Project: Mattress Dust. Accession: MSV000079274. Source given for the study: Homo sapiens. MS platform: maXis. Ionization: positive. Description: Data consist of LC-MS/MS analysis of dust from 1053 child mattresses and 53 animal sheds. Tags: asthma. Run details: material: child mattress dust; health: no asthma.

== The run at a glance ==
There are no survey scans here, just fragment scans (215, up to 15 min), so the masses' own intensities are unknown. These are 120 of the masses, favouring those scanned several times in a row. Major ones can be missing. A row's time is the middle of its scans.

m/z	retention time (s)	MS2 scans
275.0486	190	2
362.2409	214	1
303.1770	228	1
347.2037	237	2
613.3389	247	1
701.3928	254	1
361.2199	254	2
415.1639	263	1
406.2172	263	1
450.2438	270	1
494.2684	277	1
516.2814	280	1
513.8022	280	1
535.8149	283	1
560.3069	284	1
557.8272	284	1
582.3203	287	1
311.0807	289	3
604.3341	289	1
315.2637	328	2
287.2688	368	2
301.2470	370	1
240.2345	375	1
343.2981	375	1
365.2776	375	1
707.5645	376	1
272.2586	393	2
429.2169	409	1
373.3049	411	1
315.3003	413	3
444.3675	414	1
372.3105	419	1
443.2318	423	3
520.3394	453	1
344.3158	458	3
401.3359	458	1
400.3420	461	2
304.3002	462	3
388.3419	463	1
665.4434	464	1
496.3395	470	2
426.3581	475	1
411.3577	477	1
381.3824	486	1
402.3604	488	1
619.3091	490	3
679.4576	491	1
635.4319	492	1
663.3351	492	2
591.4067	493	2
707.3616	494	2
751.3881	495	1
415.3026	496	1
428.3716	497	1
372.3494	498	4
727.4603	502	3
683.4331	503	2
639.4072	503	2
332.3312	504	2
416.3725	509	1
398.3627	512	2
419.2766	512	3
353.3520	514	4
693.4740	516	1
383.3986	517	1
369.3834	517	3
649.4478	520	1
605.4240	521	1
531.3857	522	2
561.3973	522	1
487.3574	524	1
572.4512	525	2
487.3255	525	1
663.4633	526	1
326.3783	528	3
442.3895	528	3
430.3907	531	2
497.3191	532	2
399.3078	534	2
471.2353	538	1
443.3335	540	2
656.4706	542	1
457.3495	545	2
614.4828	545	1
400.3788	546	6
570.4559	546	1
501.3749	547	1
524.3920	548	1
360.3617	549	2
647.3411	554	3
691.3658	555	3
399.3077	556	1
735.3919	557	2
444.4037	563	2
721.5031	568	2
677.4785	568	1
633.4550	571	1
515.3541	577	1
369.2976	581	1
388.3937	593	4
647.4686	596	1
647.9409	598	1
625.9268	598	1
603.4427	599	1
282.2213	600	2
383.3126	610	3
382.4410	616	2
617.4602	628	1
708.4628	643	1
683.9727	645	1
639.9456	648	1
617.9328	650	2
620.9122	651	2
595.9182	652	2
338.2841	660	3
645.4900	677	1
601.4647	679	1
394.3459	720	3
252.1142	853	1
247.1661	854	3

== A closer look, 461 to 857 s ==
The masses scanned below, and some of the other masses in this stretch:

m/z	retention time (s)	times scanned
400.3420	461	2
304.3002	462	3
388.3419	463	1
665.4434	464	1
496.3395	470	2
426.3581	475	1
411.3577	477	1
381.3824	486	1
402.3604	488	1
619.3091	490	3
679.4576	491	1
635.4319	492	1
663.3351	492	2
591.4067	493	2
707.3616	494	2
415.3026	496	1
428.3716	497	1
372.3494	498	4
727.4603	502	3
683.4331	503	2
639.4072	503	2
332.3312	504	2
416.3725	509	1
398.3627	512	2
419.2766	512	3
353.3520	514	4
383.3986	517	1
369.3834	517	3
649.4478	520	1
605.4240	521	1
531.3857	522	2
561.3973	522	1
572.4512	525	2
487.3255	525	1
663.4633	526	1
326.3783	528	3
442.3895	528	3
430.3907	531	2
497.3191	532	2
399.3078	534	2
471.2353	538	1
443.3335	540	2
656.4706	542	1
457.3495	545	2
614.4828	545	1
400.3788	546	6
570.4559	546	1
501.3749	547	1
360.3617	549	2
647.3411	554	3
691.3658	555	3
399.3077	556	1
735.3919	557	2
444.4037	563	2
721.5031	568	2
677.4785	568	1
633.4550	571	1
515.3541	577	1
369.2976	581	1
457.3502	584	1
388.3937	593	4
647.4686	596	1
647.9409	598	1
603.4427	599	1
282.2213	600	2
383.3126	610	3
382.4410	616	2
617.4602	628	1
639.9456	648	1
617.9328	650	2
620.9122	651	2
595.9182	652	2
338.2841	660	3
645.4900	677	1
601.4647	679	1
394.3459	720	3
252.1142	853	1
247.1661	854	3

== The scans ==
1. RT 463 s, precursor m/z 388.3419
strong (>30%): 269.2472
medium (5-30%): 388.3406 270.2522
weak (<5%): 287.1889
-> Likely formula C22H46NO4 ([M]+, ion C22H46NO4+). (p = 0.76).
Peak assignments:
388.3406 = C22H46NO4+ precursor
269.2472 = C17H33O2+
Structure candidates for C22H46NO4 [M]+, most likely first:
14% CCCCCCCCCCCCCCC(=O)OCC[N+](C)(CCO)CCO (in silico)
3% CCCCCCCCCCCCCC(=O)OCCC[N+](C)(C)CC(O)CO (in silico)
3% CCCCCCCCCCCCCC(=O)OCCC[N+](C)(CCO)CCO (in silico)
80% something else

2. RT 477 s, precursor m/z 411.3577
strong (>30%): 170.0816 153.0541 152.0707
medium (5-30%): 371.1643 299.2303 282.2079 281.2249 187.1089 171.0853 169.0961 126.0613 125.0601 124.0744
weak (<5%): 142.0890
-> Tentative composition C24H47N2O3+. This ion alone may not settle the call. (p = 0.61).
Peak assignments:
299.2303 = C16H31N2O3+
282.2079 = C16H28NO3+
281.2249 = C16H29N2O2+
187.1089 = C8H15N2O3+
170.0816 = C8H12NO3+
169.0961 = C8H13N2O2+
153.0541 = C8H9O3+
152.0707 = C8H10NO2+
125.0601 = C7H9O2+
124.0744 = C7H10NO+

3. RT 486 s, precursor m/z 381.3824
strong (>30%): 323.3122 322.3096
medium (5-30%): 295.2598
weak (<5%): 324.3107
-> Likely formula C24H49N2O ([M]+, ion C24H49N2O+). (p = 0.88). Class: Fatty Acyls.
Peak assignments:
322.3096 = C21H40NO+ (C3H9N lost)
Structure candidates for C24H49N2O [M]+, most likely first:
28% trimethyl-[3-[[(Z)-octadec-9-enoyl]amino]propyl]azanium, CCCCCCCCC=CCCCCCCCC(=O)NCCC[N+](C)(C)C
72% something else

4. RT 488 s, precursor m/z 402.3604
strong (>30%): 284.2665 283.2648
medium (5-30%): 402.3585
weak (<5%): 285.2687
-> Tentative composition C23H48NO4+. (p = 0.63).
Peak assignments:
402.3585 = C23H48NO4+ precursor
283.2648 = C18H35O2+
Structure candidates for C23H48NO4 [M]+, most likely first:
47% 2-hexadecanoyloxyethyl-bis(2-hydroxyethyl)-methylazanium, CCCCCCCCCCCCCCCC(=O)OCC[N+](C)(CCO)CCO
53% something else

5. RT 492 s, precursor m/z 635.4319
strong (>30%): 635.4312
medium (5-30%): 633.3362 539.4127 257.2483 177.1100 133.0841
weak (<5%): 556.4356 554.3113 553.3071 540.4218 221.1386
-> Tentative composition C31H64NaO11+. This ion alone may not settle the call. (p = 0.72).
Peak assignments:
635.4312 = C31H64NaO11+ precursor
539.4127 = C28H59O9+ (C3H5NaO2 lost)
257.2483 = C16H33O2+
221.1386 = C10H21O5+
177.1100 = C8H17O4+
133.0841 = C6H13O3+

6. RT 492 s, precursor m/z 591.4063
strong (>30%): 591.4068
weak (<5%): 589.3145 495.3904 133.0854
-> Tentative composition C31H59O10+. This ion alone may not settle the call. (p = 0.51).
Peak assignments:
591.4068 = C31H59O10+ precursor
495.3904 = C26H55O8+ (C5H4O2 lost)
133.0854 = C6H13O3+

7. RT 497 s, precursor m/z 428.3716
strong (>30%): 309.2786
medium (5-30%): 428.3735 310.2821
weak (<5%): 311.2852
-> Tentatively CCCCCCCCC=CCCCCCCCC(=O)OCC[N+](C)(CCO)CCO or a related isomer (C25H50NO4, [M]+). (p = 0.59).
Peak assignments:
428.3735 = C25H50NO4+ precursor
309.2786 = C20H37O2+

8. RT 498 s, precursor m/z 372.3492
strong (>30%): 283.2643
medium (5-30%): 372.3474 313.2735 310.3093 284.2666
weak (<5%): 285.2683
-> Tentatively 2-hexadecanoyloxyethyl-(2-hydroxyethyl)-dimethylazanium, CCCCCCCCCCCCCCCC(=O)OCC[N+](C)(C)CCO or a related isomer (C22H46NO3, [M]+). (p = 0.62).
Peak assignments:
372.3474 = C22H46NO3+ precursor
313.2735 = C19H37O3+ (C3H9N lost)
310.3093 = C20H40NO+ (C2H6O2 lost)
283.2643 = C18H35O2+ (C4H11NO lost)

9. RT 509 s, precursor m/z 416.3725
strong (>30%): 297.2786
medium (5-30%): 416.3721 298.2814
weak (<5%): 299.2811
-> Tentative composition C24H50NO4+. (p = 0.75).
Peak assignments:
416.3721 = C24H50NO4+ precursor
297.2786 = C19H37O2+
Structure candidates for C24H50NO4 [M]+, most likely first:
11% CCCCCCCCCCCCCCCCC(=O)OCC[N+](C)(CCO)CCO (in silico)
89% something else

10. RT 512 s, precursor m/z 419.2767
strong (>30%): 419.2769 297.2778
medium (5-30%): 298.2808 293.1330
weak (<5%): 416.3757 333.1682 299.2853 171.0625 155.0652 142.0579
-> Tentative composition C23H40NaO5+. This ion alone may not settle the call. (p = 0.74).
Peak assignments:
419.2769 = C23H40NaO5+ precursor
333.1682 = C17H26NaO5+ (C6H14 lost)
297.2778 = C19H37O2+
293.1330 = C14H22NaO5+
171.0625 = C6H12NaO4+

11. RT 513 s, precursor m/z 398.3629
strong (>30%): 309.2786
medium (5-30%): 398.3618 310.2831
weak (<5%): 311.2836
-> Tentatively CCCCCCCCC=CCCCCCCCC(=O)OCC[N+](C)(C)CCO or a related isomer (C24H48NO3, [M]+). (p = 0.58). Class: Fatty Acyls.
Peak assignments:
398.3618 = C24H48NO3+ precursor
309.2786 = C20H37O2+ (C4H11NO lost)

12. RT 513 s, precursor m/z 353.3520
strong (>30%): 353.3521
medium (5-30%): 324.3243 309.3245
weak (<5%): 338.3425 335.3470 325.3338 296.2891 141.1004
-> Likely formula C22H44N2O ([M+H]+, ion C22H45N2O+). (p = 0.77).
Peak assignments:
353.3521 = C22H45N2O+ precursor
324.3243 = C21H42NO+ (CH3N lost)
309.3245 = C20H41N2+ (C2H4O lost)
141.1004 = C7H13N2O+
Structure candidates, most likely first:
43% 2-(2-heptadecyl-4,5-dihydroimidazol-1-yl)ethanol, CCCCCCCCCCCCCCCCCC1=NCCN1CCO as [M+H]+
4% CCCCCCCCCCCCCCCC1=NCC[N+]1(CC)CCO as [M]+
53% something else

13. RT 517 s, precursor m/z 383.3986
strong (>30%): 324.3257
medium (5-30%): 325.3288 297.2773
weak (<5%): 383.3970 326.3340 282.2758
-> Tentatively trimethyl-[3-(octadecanoylamino)propyl]azanium, CCCCCCCCCCCCCCCCCC(=O)NCCC[N+](C)(C)C or a related isomer (C24H51N2O, [M]+). (p = 0.51). Class: Fatty Acyls.
Peak assignments:
383.3970 = C24H51N2O+ precursor
324.3257 = C21H42NO+ (C3H9N lost)
Structure candidates for C24H51N2O [M]+, most likely first:
42% trimethyl-[3-(octadecanoylamino)propyl]azanium, CCCCCCCCCCCCCCCCCC(=O)NCCC[N+](C)(C)C
4% trimethyl-[2-[methyl(octadecanoyl)amino]ethyl]azanium, CCCCCCCCCCCCCCCCCC(=O)N(C)CC[N+](C)(C)C
54% something else

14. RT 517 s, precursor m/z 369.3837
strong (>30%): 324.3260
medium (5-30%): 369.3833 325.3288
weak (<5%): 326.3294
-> Likely Stearamidopropyl dimethylamine, CCCCCCCCCCCCCCCCCC(=O)NCCCN(C)C or a close isomer (C23H48N2O, [M+H]+). (p = 0.80). Class: Fatty Acyls.
Peak assignments:
369.3833 = C23H49N2O+ precursor
324.3260 = C21H42NO+ (C2H7N lost)

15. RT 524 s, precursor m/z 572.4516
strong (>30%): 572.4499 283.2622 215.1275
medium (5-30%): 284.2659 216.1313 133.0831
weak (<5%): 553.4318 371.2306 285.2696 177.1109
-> Tentative composition C32H62NO7+. (p = 0.67).
Peak assignments:
572.4499 = C32H62NO7+ precursor
283.2622 = C18H35O2+
215.1275 = C11H19O4+
Structure candidates for C32H62NO7 [M]+, most likely first:
14% CCCCCCCCCCCCCCCC(=O)OCC[N+](C)(CCO)CCOC(=O)CCCCCCCC(=O)O (in silico)
86% something else

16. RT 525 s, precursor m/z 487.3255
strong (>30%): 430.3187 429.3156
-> Likely 3,6,9,12,15,18-Hexaoxatriacontanoic acid, CCCCCCCCCCCCOCCOCCOCCOCCOCCOCC(=O)O or a close isomer (C24H48O8, [M+Na]+). (p = 0.75).
Peak assignments:
429.3156 = C22H46NaO6+ (C2H2O2 lost)

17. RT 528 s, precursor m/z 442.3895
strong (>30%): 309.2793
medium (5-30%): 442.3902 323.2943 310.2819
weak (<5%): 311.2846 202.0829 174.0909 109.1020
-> Tentative composition C26H52NO4+. This scan alone may not settle the call. (p = 0.87).
Peak assignments:
442.3902 = C26H52NO4+ precursor
323.2943 = C21H39O2+
309.2793 = C20H37O2+

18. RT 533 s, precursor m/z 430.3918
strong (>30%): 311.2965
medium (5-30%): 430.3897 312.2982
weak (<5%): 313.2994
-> Tentatively bis(2-hydroxyethyl)-methyl-(2-octadecanoyloxyethyl)azanium, CCCCCCCCCCCCCCCCCC(=O)OCC[N+](C)(CCO)CCO or a related isomer (C25H52NO4, [M]+). (p = 0.62).
Peak assignments:
430.3897 = C25H52NO4+ precursor
311.2965 = C20H39O2+

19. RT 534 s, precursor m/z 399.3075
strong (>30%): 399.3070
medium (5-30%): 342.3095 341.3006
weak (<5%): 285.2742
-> The ion is C21H44NaO5+. This ion alone may not settle the call.

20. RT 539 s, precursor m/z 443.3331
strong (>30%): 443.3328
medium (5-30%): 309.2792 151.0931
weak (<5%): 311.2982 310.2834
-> Likely formula C23H48O6 ([M+Na]+, ion C23H48NaO6+). This ion alone may not settle the call. (p = 0.86)

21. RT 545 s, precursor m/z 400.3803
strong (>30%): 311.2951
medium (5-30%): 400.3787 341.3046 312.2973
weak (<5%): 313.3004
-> Tentatively 2-hydroxyethyl-dimethyl-(2-octadecanoyloxyethyl)azanium, CCCCCCCCCCCCCCCCCC(=O)OCC[N+](C)(C)CCO or a related isomer (C24H50NO3, [M]+). (p = 0.59).
Peak assignments:
400.3787 = C24H50NO3+ precursor
341.3046 = C21H41O3+ (C3H9N lost)
311.2951 = C20H39O2+ (C4H11NO lost)

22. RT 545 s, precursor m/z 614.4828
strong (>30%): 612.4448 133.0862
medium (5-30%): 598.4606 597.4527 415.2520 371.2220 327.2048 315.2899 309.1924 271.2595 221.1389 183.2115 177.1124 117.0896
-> Likely formula C31H64O10 ([M+NH4]+, ion C31H68NO10+).

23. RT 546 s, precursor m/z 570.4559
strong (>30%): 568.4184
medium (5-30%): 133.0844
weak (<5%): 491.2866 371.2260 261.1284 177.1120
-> Likely formula C29H60O9 ([M+NH4]+, ion C29H64NO9+). Some main peaks are unassigned, so the spectrum may be mixed.

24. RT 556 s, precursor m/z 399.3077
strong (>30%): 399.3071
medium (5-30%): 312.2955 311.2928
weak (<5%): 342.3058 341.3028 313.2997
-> Tentatively 2-[2-[2-(2-tridecan-7-yloxyethoxy)ethoxy]ethoxy]ethanol, CCCCCCC(CCCCCC)OCCOCCOCCOCCO or a related isomer (C21H44O5, [M+Na]+). This ion alone may not settle the call. (p = 0.52).
Peak assignments:
399.3071 = C21H44NaO5+ precursor
341.3028 = C21H41O3+
311.2928 = C20H39O2+

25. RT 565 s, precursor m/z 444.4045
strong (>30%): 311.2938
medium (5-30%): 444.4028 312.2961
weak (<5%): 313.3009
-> Tentative composition C26H54NO4+. (p = 0.68).
Peak assignments:
444.4028 = C26H54NO4+ precursor
311.2938 = C20H39O2+
Structure candidates for C26H54NO4 [M]+, most likely first:
11% CCCCCCCCCCCCCCCCCC(=O)OCC[N+](C)(C)CCOCCO (in silico)
89% something else

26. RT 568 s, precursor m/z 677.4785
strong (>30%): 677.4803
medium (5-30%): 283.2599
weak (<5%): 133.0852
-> Tentatively CCCCCCCCCCCCCCOCCOCCOCCOCCOCCOCCOCCOCCOCCOCCO or a related isomer (C34H70O11, [M+Na]+). This ion alone may not settle the call. (p = 0.50).
Peak assignments:
677.4803 = C34H70NaO11+ precursor
283.2599 = C18H35O2+
133.0852 = C6H13O3+

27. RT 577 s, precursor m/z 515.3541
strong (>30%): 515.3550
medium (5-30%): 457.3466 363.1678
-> The ion is C26H52NaO8+. (p = 0.94).
Peak assignments:
515.3550 = C26H52NaO8+ precursor
457.3466 = C24H50NaO6+ (C2H2O2 lost)

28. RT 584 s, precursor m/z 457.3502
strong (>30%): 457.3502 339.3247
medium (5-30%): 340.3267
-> Tentative composition C24H50NaO6+. This ion alone may not settle the call. (p = 0.73).
Peak assignments:
457.3502 = C24H50NaO6+ precursor
339.3247 = C22H43O2+

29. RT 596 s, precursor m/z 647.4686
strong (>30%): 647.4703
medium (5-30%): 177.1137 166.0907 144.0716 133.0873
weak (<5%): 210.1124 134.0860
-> Tentative composition C33H68NaO10+. This scan alone may not settle the call.

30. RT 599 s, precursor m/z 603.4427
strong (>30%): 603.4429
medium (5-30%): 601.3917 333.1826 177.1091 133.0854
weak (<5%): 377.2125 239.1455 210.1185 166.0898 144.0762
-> Tentative composition C31H64NaO9+. This scan alone may not settle the call.

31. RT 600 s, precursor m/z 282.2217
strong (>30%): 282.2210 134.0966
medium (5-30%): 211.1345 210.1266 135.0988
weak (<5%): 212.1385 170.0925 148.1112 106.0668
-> [M+H]+ of C20H27N; best candidate, uncertain: N-phenyl-4-(2,4,4-trimethylpentan-2-yl)aniline, CC(C)(C)CC(C)(C)c1ccc(Nc2ccccc2)cc1. (p = 0.58). Class: Benzene and substituted derivatives.
Peak assignments:
282.2210 = C20H28N+ precursor
210.1266 = C15H16N+ (C5H12 lost)
148.1112 = C10H14N+
134.0966 = C9H12N+
Structure candidates for C20H27N [M+H]+, most likely first:
58% N-phenyl-4-(2,4,4-trimethylpentan-2-yl)aniline, CC(C)(C)CC(C)(C)c1ccc(Nc2ccccc2)cc1
10% DBDPA, CC(C)(C)c1ccc(Nc2ccc(C(C)(C)C)cc2)cc1
6% 4-(2-methylheptan-2-yl)-N-phenylaniline, CCCCCC(C)(C)c1ccc(Nc2ccccc2)cc1
26% something else

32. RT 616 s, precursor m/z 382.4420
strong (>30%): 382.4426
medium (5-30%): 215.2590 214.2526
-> Tentative composition C26H56N+. (p = 0.88). Class: Organonitrogen compounds. This scan alone may not settle the call.
Peak assignments:
382.4426 = C26H56N+ precursor
214.2526 = C14H32N+
Structure candidates for C26H56N [M]+, most likely first:
18% hexadecyl-dimethyl-octylazanium, CCCCCCCCCCCCCCCC[N+](C)(C)CCCCCCCC
6% 2-ethylhexyl-hexadecyl-dimethylazanium, CCCCCCCCCCCCCCCC[N+](C)(C)CC(CC)CCCC
76% something else

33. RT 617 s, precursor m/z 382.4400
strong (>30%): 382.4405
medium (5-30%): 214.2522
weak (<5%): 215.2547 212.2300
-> Likely Didodecyl-dimethylammonium, CCCCCCCCCCCC[N+](C)(C)CCCCCCCCCCCC or a close isomer (C26H56N, [M]+). (p = 0.80).
Peak assignments:
382.4405 = C26H56N+ precursor
214.2522 = C14H32N+

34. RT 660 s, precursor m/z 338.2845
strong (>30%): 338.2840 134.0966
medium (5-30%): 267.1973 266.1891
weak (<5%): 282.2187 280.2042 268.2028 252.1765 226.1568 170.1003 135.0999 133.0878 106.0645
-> Likely CC(C)(C)CC(C)(C)c1ccc(Nc2ccc(C(C)(C)C)cc2)cc1 (C24H35N, [M+H]+). (p = 0.75). Class: Benzene and substituted derivatives.
Peak assignments:
338.2840 = C24H36N+ precursor
266.1891 = C19H24N+ (C5H12 lost)
134.0966 = C9H12N+
106.0645 = C7H8N+
Structure candidates for C24H35N [M+H]+, most likely first:
75% CC(C)(C)CC(C)(C)c1ccc(Nc2ccc(C(C)(C)C)cc2)cc1
25% something else

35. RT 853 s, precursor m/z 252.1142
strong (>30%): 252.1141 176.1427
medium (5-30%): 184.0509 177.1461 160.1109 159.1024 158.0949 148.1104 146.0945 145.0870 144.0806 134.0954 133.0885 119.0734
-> Candidate ion formulas, none certain: C14H19ClNO+, score 0.40. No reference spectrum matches. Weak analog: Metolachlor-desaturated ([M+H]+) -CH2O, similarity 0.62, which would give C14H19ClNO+.

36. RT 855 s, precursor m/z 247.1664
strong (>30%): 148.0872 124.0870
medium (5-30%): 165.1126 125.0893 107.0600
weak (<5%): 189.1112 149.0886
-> Tentative composition C12H19N6+. (p = 0.74).
Peak assignments:
165.1126 = C8H13N4+ (C4H6N2 lost)
148.0872 = C8H10N3+ (C4H9N3 lost)
124.0870 = C6H10N3+
107.0600 = C6H7N2+

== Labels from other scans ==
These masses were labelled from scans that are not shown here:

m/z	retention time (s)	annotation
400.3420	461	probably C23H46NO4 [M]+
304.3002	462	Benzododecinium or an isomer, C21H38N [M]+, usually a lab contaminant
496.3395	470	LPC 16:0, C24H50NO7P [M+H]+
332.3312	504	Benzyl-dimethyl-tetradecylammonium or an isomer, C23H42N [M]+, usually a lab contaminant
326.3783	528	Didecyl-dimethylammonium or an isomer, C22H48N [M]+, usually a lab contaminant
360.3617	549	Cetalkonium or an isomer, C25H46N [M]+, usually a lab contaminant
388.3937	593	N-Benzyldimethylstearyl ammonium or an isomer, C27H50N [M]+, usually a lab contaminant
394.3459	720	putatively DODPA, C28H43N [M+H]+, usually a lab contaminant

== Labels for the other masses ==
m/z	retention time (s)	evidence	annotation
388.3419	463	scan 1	probably C22H46NO4 [M]+
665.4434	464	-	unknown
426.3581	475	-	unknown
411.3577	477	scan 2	tentatively C24H47N2O3+
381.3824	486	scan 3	probably C24H49N2O [M]+
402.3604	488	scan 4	tentatively C23H48NO4+
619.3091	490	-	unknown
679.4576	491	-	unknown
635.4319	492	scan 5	tentatively C31H64NaO11+
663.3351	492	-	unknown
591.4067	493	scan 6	tentatively C31H59O10+
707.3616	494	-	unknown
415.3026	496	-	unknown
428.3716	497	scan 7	tentatively CCCCCCCCC=CCCCCCCCC(=O)OCC[N+](C)(CCO)CCO or an isomer, C25H50NO4 [M]+, usually a lab contaminant
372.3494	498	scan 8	tentatively 2-hexadecanoyloxyethyl-(2-hydroxyethyl)-dimethylazanium or an isomer, C22H46NO3 [M]+
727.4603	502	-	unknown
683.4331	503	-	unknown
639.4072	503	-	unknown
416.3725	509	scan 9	tentatively C24H50NO4+
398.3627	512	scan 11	tentatively CCCCCCCCC=CCCCCCCCC(=O)OCC[N+](C)(C)CCO or an isomer, C24H48NO3 [M]+, usually a lab contaminant
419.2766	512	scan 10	tentatively C23H40NaO5+
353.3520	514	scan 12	probably C22H44N2O [M+H]+
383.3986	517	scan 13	tentatively trimethyl-[3-(octadecanoylamino)propyl]azanium or an isomer, C24H51N2O [M]+
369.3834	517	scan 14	likely Stearamidopropyl dimethylamine or an isomer, C23H48N2O [M+H]+, usually a lab contaminant
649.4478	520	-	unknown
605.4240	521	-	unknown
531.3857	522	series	likely a PEG-type polymer or detergent, one of a series 44.026 Da apart in neutral mass
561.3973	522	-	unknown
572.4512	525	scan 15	tentatively C32H62NO7+
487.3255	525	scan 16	likely 3,6,9,12,15,18-Hexaoxatriacontanoic acid or an isomer, C24H48O8 [M+Na]+, usually a lab contaminant
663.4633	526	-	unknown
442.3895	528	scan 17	tentatively C26H52NO4+
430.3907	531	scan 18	tentatively bis(2-hydroxyethyl)-methyl-(2-octadecanoyloxyethyl)azanium or an isomer, C25H52NO4 [M]+, usually a lab contaminant
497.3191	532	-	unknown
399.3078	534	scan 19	probably C21H44NaO5+, in a PEG-type series, so probably a contaminant
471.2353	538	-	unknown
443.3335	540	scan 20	probably C23H48O6 [M+Na]+, in a PEG-type series, so probably a contaminant
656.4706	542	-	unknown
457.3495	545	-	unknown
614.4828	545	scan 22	probably C31H64O10 [M+NH4]+
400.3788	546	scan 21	tentatively 2-hydroxyethyl-dimethyl-(2-octadecanoyloxyethyl)azanium or an isomer, C24H50NO3 [M]+, usually a lab contaminant
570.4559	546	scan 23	probably C29H60O9 [M+NH4]+ (the spectrum may be mixed)
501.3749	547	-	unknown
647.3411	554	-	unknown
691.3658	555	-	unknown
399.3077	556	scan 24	tentatively 2-[2-[2-(2-tridecan-7-yloxyethoxy)ethoxy]ethoxy]ethanol or an isomer, C21H44O5 [M+Na]+, usually a lab contaminant
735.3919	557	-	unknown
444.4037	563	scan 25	tentatively C26H54NO4+
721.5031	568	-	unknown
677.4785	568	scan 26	tentatively CCCCCCCCCCCCCCOCCOCCOCCOCCOCCOCCOCCOCCOCCOCCO or an isomer, C34H70O11 [M+Na]+, usually a lab contaminant
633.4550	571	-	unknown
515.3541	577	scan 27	C26H52NaO8+
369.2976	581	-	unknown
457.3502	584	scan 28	tentatively C24H50NaO6+
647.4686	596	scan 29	tentatively C33H68NaO10+
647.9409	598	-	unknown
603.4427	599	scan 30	tentatively C31H64NaO9+
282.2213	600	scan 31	tentatively N-phenyl-4-(2,4,4-trimethylpentan-2-yl)aniline, C20H27N [M+H]+, usually a lab contaminant
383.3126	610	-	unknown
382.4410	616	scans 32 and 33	likely Didodecyl-dimethylammonium or an isomer, C26H56N [M]+, usually a lab contaminant
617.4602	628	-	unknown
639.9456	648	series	likely a PEG-type polymer or detergent, one of a series 44.026 Da apart in neutral mass
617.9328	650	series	likely a PEG-type polymer or detergent, one of a series 44.026 Da apart in neutral mass
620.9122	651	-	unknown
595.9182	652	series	likely a PEG-type polymer or detergent, one of a series 44.026 Da apart in neutral mass
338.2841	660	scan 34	likely CC(C)(C)CC(C)(C)c1ccc(Nc2ccc(C(C)(C)C)cc2)cc1, C24H35N [M+H]+, usually a lab contaminant
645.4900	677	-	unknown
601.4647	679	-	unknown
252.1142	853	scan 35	unknown
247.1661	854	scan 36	tentatively C12H19N6+